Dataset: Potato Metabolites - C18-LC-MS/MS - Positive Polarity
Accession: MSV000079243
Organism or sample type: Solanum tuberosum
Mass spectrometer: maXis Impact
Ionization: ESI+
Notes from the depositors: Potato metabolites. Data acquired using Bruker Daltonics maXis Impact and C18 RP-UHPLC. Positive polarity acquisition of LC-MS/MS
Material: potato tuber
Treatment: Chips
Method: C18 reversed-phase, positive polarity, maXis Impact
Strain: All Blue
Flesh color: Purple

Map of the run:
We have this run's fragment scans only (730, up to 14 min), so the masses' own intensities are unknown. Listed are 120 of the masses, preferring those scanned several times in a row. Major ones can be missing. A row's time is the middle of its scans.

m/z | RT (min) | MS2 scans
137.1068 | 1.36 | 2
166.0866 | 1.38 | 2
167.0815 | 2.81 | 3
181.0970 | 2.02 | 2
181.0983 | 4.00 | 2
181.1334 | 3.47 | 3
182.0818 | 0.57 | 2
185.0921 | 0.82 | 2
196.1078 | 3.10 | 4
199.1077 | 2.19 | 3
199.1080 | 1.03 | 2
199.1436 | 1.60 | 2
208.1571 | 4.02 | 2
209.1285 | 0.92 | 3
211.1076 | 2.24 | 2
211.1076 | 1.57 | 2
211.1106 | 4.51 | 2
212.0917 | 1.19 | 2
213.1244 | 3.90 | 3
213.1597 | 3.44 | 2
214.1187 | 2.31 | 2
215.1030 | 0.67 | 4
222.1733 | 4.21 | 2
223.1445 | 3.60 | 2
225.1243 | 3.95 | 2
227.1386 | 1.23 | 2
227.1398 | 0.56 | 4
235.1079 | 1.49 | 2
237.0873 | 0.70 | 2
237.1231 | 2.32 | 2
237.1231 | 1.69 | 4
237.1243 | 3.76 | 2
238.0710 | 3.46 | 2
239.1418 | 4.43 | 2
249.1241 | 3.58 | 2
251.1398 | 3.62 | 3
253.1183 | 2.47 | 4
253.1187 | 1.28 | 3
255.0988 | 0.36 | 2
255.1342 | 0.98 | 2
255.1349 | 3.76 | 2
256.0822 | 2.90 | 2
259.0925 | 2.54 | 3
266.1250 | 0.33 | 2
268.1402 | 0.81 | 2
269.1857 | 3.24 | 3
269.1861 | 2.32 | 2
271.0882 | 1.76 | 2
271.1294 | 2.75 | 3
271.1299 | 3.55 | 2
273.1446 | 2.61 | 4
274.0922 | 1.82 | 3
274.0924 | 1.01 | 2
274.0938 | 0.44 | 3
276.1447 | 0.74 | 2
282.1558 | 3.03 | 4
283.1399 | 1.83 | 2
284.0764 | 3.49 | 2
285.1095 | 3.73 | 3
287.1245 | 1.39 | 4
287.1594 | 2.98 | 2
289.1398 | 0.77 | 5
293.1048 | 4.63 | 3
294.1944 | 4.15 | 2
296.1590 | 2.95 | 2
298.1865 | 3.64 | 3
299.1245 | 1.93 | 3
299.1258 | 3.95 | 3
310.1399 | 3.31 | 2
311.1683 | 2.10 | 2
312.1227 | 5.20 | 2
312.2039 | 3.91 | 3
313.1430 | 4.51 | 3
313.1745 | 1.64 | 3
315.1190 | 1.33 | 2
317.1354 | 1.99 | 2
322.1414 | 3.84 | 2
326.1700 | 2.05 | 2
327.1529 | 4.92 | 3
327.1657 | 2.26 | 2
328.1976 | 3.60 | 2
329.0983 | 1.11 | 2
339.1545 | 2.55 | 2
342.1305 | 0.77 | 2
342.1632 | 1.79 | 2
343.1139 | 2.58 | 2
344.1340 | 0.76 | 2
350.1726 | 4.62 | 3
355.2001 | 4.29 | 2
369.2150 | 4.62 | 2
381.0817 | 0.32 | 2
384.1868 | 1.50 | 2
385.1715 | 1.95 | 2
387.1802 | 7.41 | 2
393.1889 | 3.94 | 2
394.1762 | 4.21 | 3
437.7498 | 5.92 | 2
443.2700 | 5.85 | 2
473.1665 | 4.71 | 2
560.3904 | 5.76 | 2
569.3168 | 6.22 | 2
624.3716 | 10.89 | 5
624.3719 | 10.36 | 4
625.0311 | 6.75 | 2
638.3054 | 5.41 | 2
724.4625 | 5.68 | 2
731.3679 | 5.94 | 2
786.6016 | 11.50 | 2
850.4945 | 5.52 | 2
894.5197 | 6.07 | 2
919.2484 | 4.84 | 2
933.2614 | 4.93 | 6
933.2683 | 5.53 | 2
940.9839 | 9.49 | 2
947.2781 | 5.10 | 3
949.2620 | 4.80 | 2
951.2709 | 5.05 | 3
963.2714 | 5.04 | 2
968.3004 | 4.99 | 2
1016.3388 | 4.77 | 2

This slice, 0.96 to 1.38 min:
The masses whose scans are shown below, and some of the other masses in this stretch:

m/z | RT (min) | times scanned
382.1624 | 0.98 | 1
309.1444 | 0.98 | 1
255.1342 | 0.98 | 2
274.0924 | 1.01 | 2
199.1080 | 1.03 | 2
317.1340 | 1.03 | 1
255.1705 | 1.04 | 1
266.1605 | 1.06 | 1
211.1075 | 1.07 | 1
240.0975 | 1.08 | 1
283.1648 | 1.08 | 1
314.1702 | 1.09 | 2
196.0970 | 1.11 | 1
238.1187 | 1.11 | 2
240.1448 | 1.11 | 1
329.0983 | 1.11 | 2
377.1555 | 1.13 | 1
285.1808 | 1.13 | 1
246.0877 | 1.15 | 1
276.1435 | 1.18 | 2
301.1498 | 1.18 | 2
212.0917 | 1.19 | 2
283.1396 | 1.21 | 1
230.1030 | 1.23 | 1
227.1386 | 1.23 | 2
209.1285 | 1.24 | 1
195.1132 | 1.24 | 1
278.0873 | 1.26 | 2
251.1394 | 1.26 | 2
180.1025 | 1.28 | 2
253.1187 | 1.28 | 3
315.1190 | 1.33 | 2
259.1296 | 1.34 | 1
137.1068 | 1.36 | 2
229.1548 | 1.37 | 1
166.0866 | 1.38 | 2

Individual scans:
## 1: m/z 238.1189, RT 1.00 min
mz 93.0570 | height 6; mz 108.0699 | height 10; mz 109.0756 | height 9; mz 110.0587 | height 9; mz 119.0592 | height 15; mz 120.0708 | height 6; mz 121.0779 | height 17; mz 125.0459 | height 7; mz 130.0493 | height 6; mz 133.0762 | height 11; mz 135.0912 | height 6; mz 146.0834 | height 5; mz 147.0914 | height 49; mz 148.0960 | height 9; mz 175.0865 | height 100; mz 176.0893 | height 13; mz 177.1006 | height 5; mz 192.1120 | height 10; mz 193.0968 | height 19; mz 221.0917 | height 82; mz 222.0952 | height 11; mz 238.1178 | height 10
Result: Ion C11H16N3O3+, likely [M+H]+ of C11H15N3O3; structure open. This scan alone may not settle the call. (p = 0.71).
Annotated peaks:
  109.0756 C6H9N2+
  119.0592 C7H7N2+
  130.0493 C5H8NO3+
  133.0762 C8H9N2+
  135.0912 C8H11N2+
  147.0914 C9H11N2+ (C2H5NO3 lost)
  175.0865 C10H11N2O+ (CH5NO2 lost)
  192.1120 C10H14N3O+ (CH2O2 lost)
  193.0968 C10H13N2O2+ (CH3NO lost)
  221.0917 C11H13N2O3+ (NH3 lost)
  238.1178 C11H16N3O3+ precursor

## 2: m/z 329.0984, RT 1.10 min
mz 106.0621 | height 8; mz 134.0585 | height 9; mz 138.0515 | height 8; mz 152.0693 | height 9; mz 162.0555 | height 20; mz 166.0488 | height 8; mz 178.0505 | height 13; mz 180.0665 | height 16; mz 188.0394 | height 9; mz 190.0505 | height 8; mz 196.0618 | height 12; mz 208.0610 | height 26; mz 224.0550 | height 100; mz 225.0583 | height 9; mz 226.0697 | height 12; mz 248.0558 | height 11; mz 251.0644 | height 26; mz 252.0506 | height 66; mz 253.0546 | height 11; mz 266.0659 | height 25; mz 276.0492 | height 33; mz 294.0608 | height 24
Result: Ion C13H17N2O8+, likely [M+H]+ of C13H16N2O8; structure open. (p = 0.87).
Annotated peaks:
  152.0693 C8H10NO2+
  162.0555 C9H8NO2+
  166.0488 C8H8NO3+
  178.0505 C9H8NO3+
  180.0665 C9H10NO3+
  188.0394 C3H10NO8+
  190.0505 C10H8NO3+
  196.0618 C9H10NO4+
  208.0610 C10H10NO4+
  224.0550 C10H10NO5+
  226.0697 C10H12NO5+
  248.0558 C12H10NO5+
  251.0644 C11H11N2O5+ (C2H6O3 lost)
  252.0506 C11H10NO6+ (C2H7NO2 lost)
  266.0659 C12H12NO6+ (CH5NO2 lost)
  276.0492 C13H10NO6+ (2 H2O + NH3 lost)
  294.0608 C13H12NO7+ (H2O + NH3 lost)

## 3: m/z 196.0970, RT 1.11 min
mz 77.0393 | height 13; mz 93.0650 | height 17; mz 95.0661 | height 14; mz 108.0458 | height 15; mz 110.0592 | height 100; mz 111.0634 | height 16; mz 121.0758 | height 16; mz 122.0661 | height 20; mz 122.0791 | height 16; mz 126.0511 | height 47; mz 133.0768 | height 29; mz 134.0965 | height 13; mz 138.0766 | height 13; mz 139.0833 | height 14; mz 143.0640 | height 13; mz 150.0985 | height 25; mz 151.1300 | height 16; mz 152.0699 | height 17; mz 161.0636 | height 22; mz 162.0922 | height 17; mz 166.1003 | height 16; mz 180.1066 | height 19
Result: Ion C10H14NO3+, likely [M+H]+ of C10H13NO3; structure open. Some main peaks are unassigned, so the spectrum may be mixed.

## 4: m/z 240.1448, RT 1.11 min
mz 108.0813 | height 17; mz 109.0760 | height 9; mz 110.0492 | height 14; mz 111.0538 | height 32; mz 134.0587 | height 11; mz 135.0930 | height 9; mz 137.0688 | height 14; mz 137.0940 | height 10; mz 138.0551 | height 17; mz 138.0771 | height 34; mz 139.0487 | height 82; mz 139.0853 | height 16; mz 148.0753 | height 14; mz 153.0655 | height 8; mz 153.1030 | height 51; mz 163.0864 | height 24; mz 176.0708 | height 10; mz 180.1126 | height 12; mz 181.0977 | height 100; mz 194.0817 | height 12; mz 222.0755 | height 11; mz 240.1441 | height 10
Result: Fragments with one fitting formula: 153.1030 C8H13N2O+, 109.0760 C6H9N2+. No confident formula. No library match.

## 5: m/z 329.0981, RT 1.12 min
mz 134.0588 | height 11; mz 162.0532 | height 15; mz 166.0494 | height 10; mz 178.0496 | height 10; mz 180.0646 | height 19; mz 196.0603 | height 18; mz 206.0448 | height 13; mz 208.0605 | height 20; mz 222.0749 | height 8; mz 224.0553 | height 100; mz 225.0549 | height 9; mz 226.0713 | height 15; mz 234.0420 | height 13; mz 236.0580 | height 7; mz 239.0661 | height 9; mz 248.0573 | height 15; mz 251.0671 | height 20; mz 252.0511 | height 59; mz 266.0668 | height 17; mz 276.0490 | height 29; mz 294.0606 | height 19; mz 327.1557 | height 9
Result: Ion C13H17N2O8+, likely [M+H]+ of C13H16N2O8; structure open. (p = 0.86).
Annotated peaks:
  134.0588 C8H8NO+
  166.0494 C8H8NO3+
  178.0496 C9H8NO3+
  180.0646 C9H10NO3+
  196.0603 C9H10NO4+
  206.0448 C10H8NO4+
  208.0605 C10H10NO4+
  222.0749 C11H12NO4+
  224.0553 C10H10NO5+
  226.0713 C10H12NO5+
  239.0661 C10H11N2O5+ (C3H6O3 lost)
  251.0671 C11H11N2O5+ (C2H6O3 lost)
  252.0511 C11H10NO6+ (C2H7NO2 lost)
  266.0668 C12H12NO6+ (CH5NO2 lost)
  276.0490 C13H10NO6+ (2 H2O + NH3 lost)
  294.0606 C13H12NO7+ (H2O + NH3 lost)

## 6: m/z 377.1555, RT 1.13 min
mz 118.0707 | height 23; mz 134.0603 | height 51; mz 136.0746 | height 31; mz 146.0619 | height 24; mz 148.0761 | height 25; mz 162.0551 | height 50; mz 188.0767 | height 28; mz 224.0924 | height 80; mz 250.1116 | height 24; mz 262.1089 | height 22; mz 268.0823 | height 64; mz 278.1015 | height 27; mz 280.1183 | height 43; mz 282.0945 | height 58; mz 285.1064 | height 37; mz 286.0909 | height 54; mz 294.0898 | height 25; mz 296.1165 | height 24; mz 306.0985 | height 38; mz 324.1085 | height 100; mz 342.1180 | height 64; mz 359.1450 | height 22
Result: Ion C15H25N2O9+, likely [M+H]+ of C15H24N2O9; structure open. (p = 0.83).
Annotated peaks:
  134.0603 C8H8NO+
  136.0746 C8H10NO+
  148.0761 C9H10NO+
  162.0551 C9H8NO2+
  224.0924 C11H14NO4+
  262.1089 C14H16NO4+
  268.0823 C12H14NO6+
  278.1015 C14H16NO5+
  280.1183 C14H18NO5+
  285.1064 C12H17N2O6+ (C3H8O3 lost)
  286.0909 C12H16NO7+ (C3H9NO2 lost)
  306.0985 C15H16NO6+
  324.1085 C15H18NO7+ (2 H2O + NH3 lost)
  342.1180 C15H20NO8+ (H2O + NH3 lost)
  359.1450 C15H23N2O8+ (H2O lost)

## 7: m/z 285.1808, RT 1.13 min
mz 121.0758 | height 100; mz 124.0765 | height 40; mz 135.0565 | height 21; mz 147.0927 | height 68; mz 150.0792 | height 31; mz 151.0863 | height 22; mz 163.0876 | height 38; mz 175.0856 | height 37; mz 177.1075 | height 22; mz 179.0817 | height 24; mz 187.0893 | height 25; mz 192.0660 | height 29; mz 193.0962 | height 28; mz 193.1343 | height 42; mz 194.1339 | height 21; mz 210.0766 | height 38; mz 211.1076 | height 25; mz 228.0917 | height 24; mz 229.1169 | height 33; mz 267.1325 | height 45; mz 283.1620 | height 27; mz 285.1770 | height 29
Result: Neutral losses: C4H8 to 229.1169. Fragments with one fitting formula: 124.0765 C7H10NO+, 121.0758 C7H9N2+. No confident formula. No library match.

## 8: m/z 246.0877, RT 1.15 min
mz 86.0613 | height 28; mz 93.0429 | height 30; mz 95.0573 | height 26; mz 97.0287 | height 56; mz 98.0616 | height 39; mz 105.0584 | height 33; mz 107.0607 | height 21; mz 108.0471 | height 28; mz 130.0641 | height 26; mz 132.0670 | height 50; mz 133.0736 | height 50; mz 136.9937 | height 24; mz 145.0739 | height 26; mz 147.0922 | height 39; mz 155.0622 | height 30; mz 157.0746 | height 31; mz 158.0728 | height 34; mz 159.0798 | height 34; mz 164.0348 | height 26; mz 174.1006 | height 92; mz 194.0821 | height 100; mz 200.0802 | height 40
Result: No confident formula. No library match.

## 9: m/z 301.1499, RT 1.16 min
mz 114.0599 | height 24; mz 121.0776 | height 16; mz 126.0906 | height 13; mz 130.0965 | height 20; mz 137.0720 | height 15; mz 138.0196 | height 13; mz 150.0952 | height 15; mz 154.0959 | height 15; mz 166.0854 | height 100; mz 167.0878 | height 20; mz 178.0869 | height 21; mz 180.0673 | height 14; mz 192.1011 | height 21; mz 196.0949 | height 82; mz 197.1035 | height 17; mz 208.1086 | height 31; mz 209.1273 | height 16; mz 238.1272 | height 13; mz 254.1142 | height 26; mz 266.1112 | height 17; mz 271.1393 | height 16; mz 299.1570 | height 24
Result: Neutral losses: CH2O to 271.1393, H2O + NH3 to 266.1112. Fragments with one fitting formula: 130.0965 C5H12N3O+. No confident formula. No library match.

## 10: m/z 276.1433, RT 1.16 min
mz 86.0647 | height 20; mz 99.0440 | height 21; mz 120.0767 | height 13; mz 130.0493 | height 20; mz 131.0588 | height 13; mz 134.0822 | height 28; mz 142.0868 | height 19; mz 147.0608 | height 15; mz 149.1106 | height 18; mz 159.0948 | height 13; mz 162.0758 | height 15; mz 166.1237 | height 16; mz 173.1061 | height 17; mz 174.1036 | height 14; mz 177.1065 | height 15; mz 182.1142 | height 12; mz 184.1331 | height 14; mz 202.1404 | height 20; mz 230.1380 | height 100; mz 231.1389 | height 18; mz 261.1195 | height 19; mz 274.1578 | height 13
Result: Ion formula probably C12H22NO6+.

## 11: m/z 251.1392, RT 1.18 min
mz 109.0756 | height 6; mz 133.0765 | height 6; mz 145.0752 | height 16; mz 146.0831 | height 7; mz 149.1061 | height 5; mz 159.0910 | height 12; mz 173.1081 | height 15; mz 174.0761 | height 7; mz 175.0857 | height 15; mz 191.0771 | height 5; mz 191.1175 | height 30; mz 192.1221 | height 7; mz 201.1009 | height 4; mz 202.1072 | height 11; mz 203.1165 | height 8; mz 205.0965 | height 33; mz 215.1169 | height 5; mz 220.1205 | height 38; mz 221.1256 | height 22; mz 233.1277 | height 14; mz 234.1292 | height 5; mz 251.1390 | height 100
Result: Ion C13H19N2O3+, likely [M+H]+ of C13H18N2O3; structure open. (p = 0.83).
Annotated peaks:
  109.0756 C6H9N2+
  133.0765 C8H9N2+
  145.0752 C9H9N2+
  146.0831 C9H10N2+•
  149.1061 C9H13N2+
  159.0910 C10H11N2+ (C3H8O3 lost)
  173.1081 C11H13N2+ (C2H6O3 lost)
  175.0857 C10H11N2O+ (C3H8O2 lost)
  191.1175 C11H15N2O+ (C2H4O2 lost)
  201.1009 C12H13N2O+
  203.1165 C12H15N2O+ (CH4O2 lost)
  205.0965 C11H13N2O2+ (C2H6O lost)
  215.1169 C13H15N2O+ (2 H2O lost)
  220.1205 C12H16N2O2+•
  233.1277 C13H17N2O2+ (H2O lost)
  251.1390 C13H19N2O3+ precursor

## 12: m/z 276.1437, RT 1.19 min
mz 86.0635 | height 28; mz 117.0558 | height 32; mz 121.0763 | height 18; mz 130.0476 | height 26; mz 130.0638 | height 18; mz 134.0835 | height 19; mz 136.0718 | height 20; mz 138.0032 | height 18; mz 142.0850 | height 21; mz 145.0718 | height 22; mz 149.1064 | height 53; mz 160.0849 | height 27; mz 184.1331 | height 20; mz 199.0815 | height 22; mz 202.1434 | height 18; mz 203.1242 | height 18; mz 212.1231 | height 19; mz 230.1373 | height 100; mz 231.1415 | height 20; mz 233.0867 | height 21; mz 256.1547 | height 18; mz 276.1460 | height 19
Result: Ion formula probably C12H22NO6+. This scan alone may not settle the call.

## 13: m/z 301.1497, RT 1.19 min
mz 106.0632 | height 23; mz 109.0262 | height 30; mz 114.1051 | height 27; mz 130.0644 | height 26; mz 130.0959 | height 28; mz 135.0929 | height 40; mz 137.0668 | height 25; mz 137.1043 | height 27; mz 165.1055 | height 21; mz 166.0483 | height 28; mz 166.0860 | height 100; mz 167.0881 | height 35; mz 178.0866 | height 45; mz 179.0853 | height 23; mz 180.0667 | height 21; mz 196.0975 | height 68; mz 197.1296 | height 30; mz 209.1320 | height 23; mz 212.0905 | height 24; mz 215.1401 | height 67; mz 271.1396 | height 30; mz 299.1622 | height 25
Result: Neutral losses: CH2O to 271.1396. No confident formula. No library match.

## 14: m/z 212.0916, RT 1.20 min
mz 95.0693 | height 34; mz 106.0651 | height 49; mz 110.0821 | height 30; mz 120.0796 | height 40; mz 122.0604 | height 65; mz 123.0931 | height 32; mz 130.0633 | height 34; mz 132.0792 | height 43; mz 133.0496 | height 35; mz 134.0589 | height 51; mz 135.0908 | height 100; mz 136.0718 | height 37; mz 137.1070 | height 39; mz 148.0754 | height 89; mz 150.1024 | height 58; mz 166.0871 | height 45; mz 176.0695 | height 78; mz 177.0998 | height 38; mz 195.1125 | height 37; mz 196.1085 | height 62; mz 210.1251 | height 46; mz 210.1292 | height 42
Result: Ion C10H14NO4+, likely [M+H]+ of C10H13NO4; structure open. Some main peaks are unassigned, so the spectrum may be mixed.

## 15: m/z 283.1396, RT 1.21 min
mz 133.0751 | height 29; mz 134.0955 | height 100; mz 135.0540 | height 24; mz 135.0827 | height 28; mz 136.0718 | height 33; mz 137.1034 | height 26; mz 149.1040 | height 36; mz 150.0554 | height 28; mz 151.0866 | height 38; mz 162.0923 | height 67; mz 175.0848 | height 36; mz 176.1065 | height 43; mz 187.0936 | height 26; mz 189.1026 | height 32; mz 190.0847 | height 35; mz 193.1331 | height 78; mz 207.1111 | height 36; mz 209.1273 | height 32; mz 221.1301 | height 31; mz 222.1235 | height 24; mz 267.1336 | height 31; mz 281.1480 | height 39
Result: Ion formula probably C12H19N4O4+. This scan alone may not settle the call. (p = 0.64).
Annotated peaks:
  133.0751 C8H9N2+
  134.0955 C9H12N+
  135.0540 C7H7N2O+
  136.0718 C3H10N3O3+
  149.1040 C4H13N4O2+
  150.0554 C8H8NO2+
  151.0866 C8H11N2O+
  162.0923 C10H12NO+
  176.1065 C11H14NO+
  189.1026 C11H13N2O+ (CH6N2O3 lost)
  193.1331 C11H17N2O+ (CH2N2O3 lost)
  207.1111 C11H15N2O2+ (CH4N2O2 lost)
  209.1273 C11H17N2O2+ (CH2N2O2 lost)
  222.1235 C11H16N3O2+ (CH3NO2 lost)

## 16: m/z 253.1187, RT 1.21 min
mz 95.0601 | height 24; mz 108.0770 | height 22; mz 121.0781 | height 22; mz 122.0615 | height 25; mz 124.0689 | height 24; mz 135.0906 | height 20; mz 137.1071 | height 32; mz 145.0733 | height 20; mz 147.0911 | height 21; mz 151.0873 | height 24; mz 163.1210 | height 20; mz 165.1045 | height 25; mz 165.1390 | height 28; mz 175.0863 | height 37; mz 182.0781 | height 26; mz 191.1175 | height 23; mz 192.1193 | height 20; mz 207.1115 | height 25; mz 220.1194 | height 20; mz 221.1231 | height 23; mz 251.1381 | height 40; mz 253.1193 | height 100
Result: Ion formula probably C12H17N2O4+. (p = 0.54).
Annotated peaks:
  95.0601 C5H7N2+
  135.0906 C8H11N2+
  137.1071 C8H13N2+
  147.0911 C9H11N2+
  151.0873 C8H11N2O+
  165.1390 C10H17N2+ (C2O4 lost)
  175.0863 C10H11N2O+ (C2H6O3 lost)
  191.1175 C11H15N2O+ (CH2O3 lost)
  207.1115 C11H15N2O2+ (CH2O2 lost)
  253.1193 C12H17N2O4+ precursor
Candidates for C12H16N2O4 [M+H]+, with the chance of each:
  3-ethyl-2,5-pyrazinedipropanoic acid, CCc1nc(CCC(=O)O)cnc1CCC(=O)O: 18%
  something else: 82%

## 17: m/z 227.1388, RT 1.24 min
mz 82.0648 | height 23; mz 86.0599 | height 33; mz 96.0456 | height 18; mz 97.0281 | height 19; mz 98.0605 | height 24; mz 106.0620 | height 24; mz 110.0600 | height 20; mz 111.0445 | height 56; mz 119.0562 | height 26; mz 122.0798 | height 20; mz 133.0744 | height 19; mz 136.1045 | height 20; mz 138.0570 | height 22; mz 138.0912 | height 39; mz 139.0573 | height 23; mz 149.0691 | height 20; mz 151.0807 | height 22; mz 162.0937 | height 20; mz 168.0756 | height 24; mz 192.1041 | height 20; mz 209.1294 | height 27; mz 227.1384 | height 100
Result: Ion formula probably C11H19N2O3+.

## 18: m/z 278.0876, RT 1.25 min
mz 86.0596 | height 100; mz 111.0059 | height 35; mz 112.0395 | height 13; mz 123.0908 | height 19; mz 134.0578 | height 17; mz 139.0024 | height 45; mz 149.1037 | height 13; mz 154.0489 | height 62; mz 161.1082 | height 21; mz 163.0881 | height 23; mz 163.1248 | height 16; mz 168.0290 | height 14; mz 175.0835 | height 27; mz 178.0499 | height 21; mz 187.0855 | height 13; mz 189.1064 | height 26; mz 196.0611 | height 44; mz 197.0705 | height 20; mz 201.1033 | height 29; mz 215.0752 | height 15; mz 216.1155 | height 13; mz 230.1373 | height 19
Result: Fragments with one fitting formula: 112.0395 C5H6NO2+, 86.0596 C4H8NO+. Candidate ion formulas, none certain: C10H16NO8+, score 0.14. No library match.

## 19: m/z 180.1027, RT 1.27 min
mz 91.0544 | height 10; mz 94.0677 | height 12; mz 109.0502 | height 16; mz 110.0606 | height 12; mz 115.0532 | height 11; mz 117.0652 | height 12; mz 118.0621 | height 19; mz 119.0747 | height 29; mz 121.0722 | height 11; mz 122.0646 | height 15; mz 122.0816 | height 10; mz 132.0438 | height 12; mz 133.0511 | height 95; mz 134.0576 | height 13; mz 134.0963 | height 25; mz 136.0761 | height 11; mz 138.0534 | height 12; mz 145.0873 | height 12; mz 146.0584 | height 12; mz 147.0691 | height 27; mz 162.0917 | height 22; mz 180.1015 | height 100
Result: Ion C10H14NO2+, likely [M+H]+ of C10H13NO2; structure open. This scan alone may not settle the call. (p = 0.75).
Annotated peaks:
  91.0544 C7H7+ (C3H7NO2 lost)
  110.0606 C6H8NO+ (C4H6O lost)
  115.0532 C9H7+
  132.0438 C8H6NO+
  133.0511 C8H7NO+•
  134.0963 C9H12N+ (CH2O2 lost)
  136.0761 C8H10NO+ (C2H4O lost)
  145.0873 C10H11N+•
  162.0917 C10H12NO+ (H2O lost)
  180.1015 C10H14NO2+ precursor

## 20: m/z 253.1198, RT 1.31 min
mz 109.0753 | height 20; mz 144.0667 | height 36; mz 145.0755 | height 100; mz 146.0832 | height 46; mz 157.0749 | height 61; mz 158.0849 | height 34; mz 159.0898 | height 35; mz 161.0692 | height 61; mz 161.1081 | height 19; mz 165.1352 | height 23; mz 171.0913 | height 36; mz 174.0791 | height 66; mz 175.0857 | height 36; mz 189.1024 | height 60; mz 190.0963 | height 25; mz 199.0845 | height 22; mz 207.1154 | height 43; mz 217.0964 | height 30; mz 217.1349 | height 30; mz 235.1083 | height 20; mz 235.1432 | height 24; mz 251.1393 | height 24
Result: Ion formula probably C12H17N2O4+. This ion alone may not settle the call. (p = 0.72).
Annotated peaks:
  109.0753 C6H9N2+
  145.0755 C9H9N2+
  146.0832 C9H10N2+•
  157.0749 C10H9N2+
  158.0849 C10H10N2+•
  161.1081 C10H13N2+ (C2H4O4 lost)
  171.0913 C11H11N2+
  174.0791 C10H10N2O+•
  175.0857 C10H11N2O+ (C2H6O3 lost)
  189.1024 C11H13N2O+ (CH2O2 + H2O lost)
  199.0845 C9H13NO4+•
  217.0964 C12H13N2O2+ (2 H2O lost)
  235.1083 C12H15N2O3+ (H2O lost)

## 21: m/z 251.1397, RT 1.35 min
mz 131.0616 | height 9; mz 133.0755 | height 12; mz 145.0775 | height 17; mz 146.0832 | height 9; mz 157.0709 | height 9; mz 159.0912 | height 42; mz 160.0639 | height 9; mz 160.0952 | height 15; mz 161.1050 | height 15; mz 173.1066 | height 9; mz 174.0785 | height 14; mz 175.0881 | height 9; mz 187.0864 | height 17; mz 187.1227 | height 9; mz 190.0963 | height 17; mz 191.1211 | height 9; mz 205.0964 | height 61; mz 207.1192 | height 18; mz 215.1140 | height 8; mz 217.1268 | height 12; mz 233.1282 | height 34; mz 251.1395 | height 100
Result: Ion C13H19N2O3+, likely [M+H]+ of C13H18N2O3; structure open. (p = 0.72).
Annotated peaks:
  133.0755 C8H9N2+
  146.0832 C9H10N2+•
  159.0912 C10H11N2+ (C3H8O3 lost)
  160.0639 C9H8N2O+•
  173.1066 C11H13N2+ (C2H6O3 lost)
  174.0785 C10H10N2O+•
  187.0864 C11H11N2O+
  187.1227 C12H15N2+ (CH2O2 + H2O lost)
  205.0964 C11H13N2O2+ (C2H6O lost)
  233.1282 C13H17N2O2+ (H2O lost)
  251.1395 C13H19N2O3+ precursor

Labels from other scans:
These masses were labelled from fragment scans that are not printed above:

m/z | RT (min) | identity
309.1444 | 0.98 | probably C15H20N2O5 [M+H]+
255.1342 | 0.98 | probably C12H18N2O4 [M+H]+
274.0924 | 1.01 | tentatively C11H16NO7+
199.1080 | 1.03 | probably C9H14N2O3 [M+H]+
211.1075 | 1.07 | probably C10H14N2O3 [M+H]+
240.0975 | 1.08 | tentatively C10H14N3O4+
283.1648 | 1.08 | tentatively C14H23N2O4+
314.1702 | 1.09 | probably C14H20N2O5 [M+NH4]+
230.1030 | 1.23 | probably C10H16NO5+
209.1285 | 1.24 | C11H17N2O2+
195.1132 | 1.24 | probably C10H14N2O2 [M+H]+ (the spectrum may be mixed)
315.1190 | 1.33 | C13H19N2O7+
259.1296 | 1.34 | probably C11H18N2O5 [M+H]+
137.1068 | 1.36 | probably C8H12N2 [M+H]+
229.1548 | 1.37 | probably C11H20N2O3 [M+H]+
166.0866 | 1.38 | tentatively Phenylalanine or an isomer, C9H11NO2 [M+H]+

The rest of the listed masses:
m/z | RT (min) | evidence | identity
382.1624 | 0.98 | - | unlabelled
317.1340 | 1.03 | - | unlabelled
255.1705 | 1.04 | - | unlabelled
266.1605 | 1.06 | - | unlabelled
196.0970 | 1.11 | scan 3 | probably C10H13NO3 [M+H]+ (the spectrum may be mixed)
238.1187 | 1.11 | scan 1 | probably C11H15N3O3 [M+H]+
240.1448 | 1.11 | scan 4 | unlabelled
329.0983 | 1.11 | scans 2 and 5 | probably C13H16N2O8 [M+H]+
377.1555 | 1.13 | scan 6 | probably C15H24N2O9 [M+H]+
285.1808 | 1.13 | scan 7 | unlabelled
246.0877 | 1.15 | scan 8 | unlabelled
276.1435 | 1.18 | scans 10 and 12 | tentatively C12H22NO6+
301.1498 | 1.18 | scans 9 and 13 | unlabelled
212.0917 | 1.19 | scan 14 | probably C10H13NO4 [M+H]+ (the spectrum may be mixed)
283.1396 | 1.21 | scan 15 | tentatively C12H19N4O4+
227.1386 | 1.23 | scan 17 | tentatively C11H19N2O3+
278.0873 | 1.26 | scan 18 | unlabelled
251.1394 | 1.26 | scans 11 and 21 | probably C13H18N2O3 [M+H]+
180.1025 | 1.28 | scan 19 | probably C10H13NO2 [M+H]+
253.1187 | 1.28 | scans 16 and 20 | tentatively C12H17N2O4+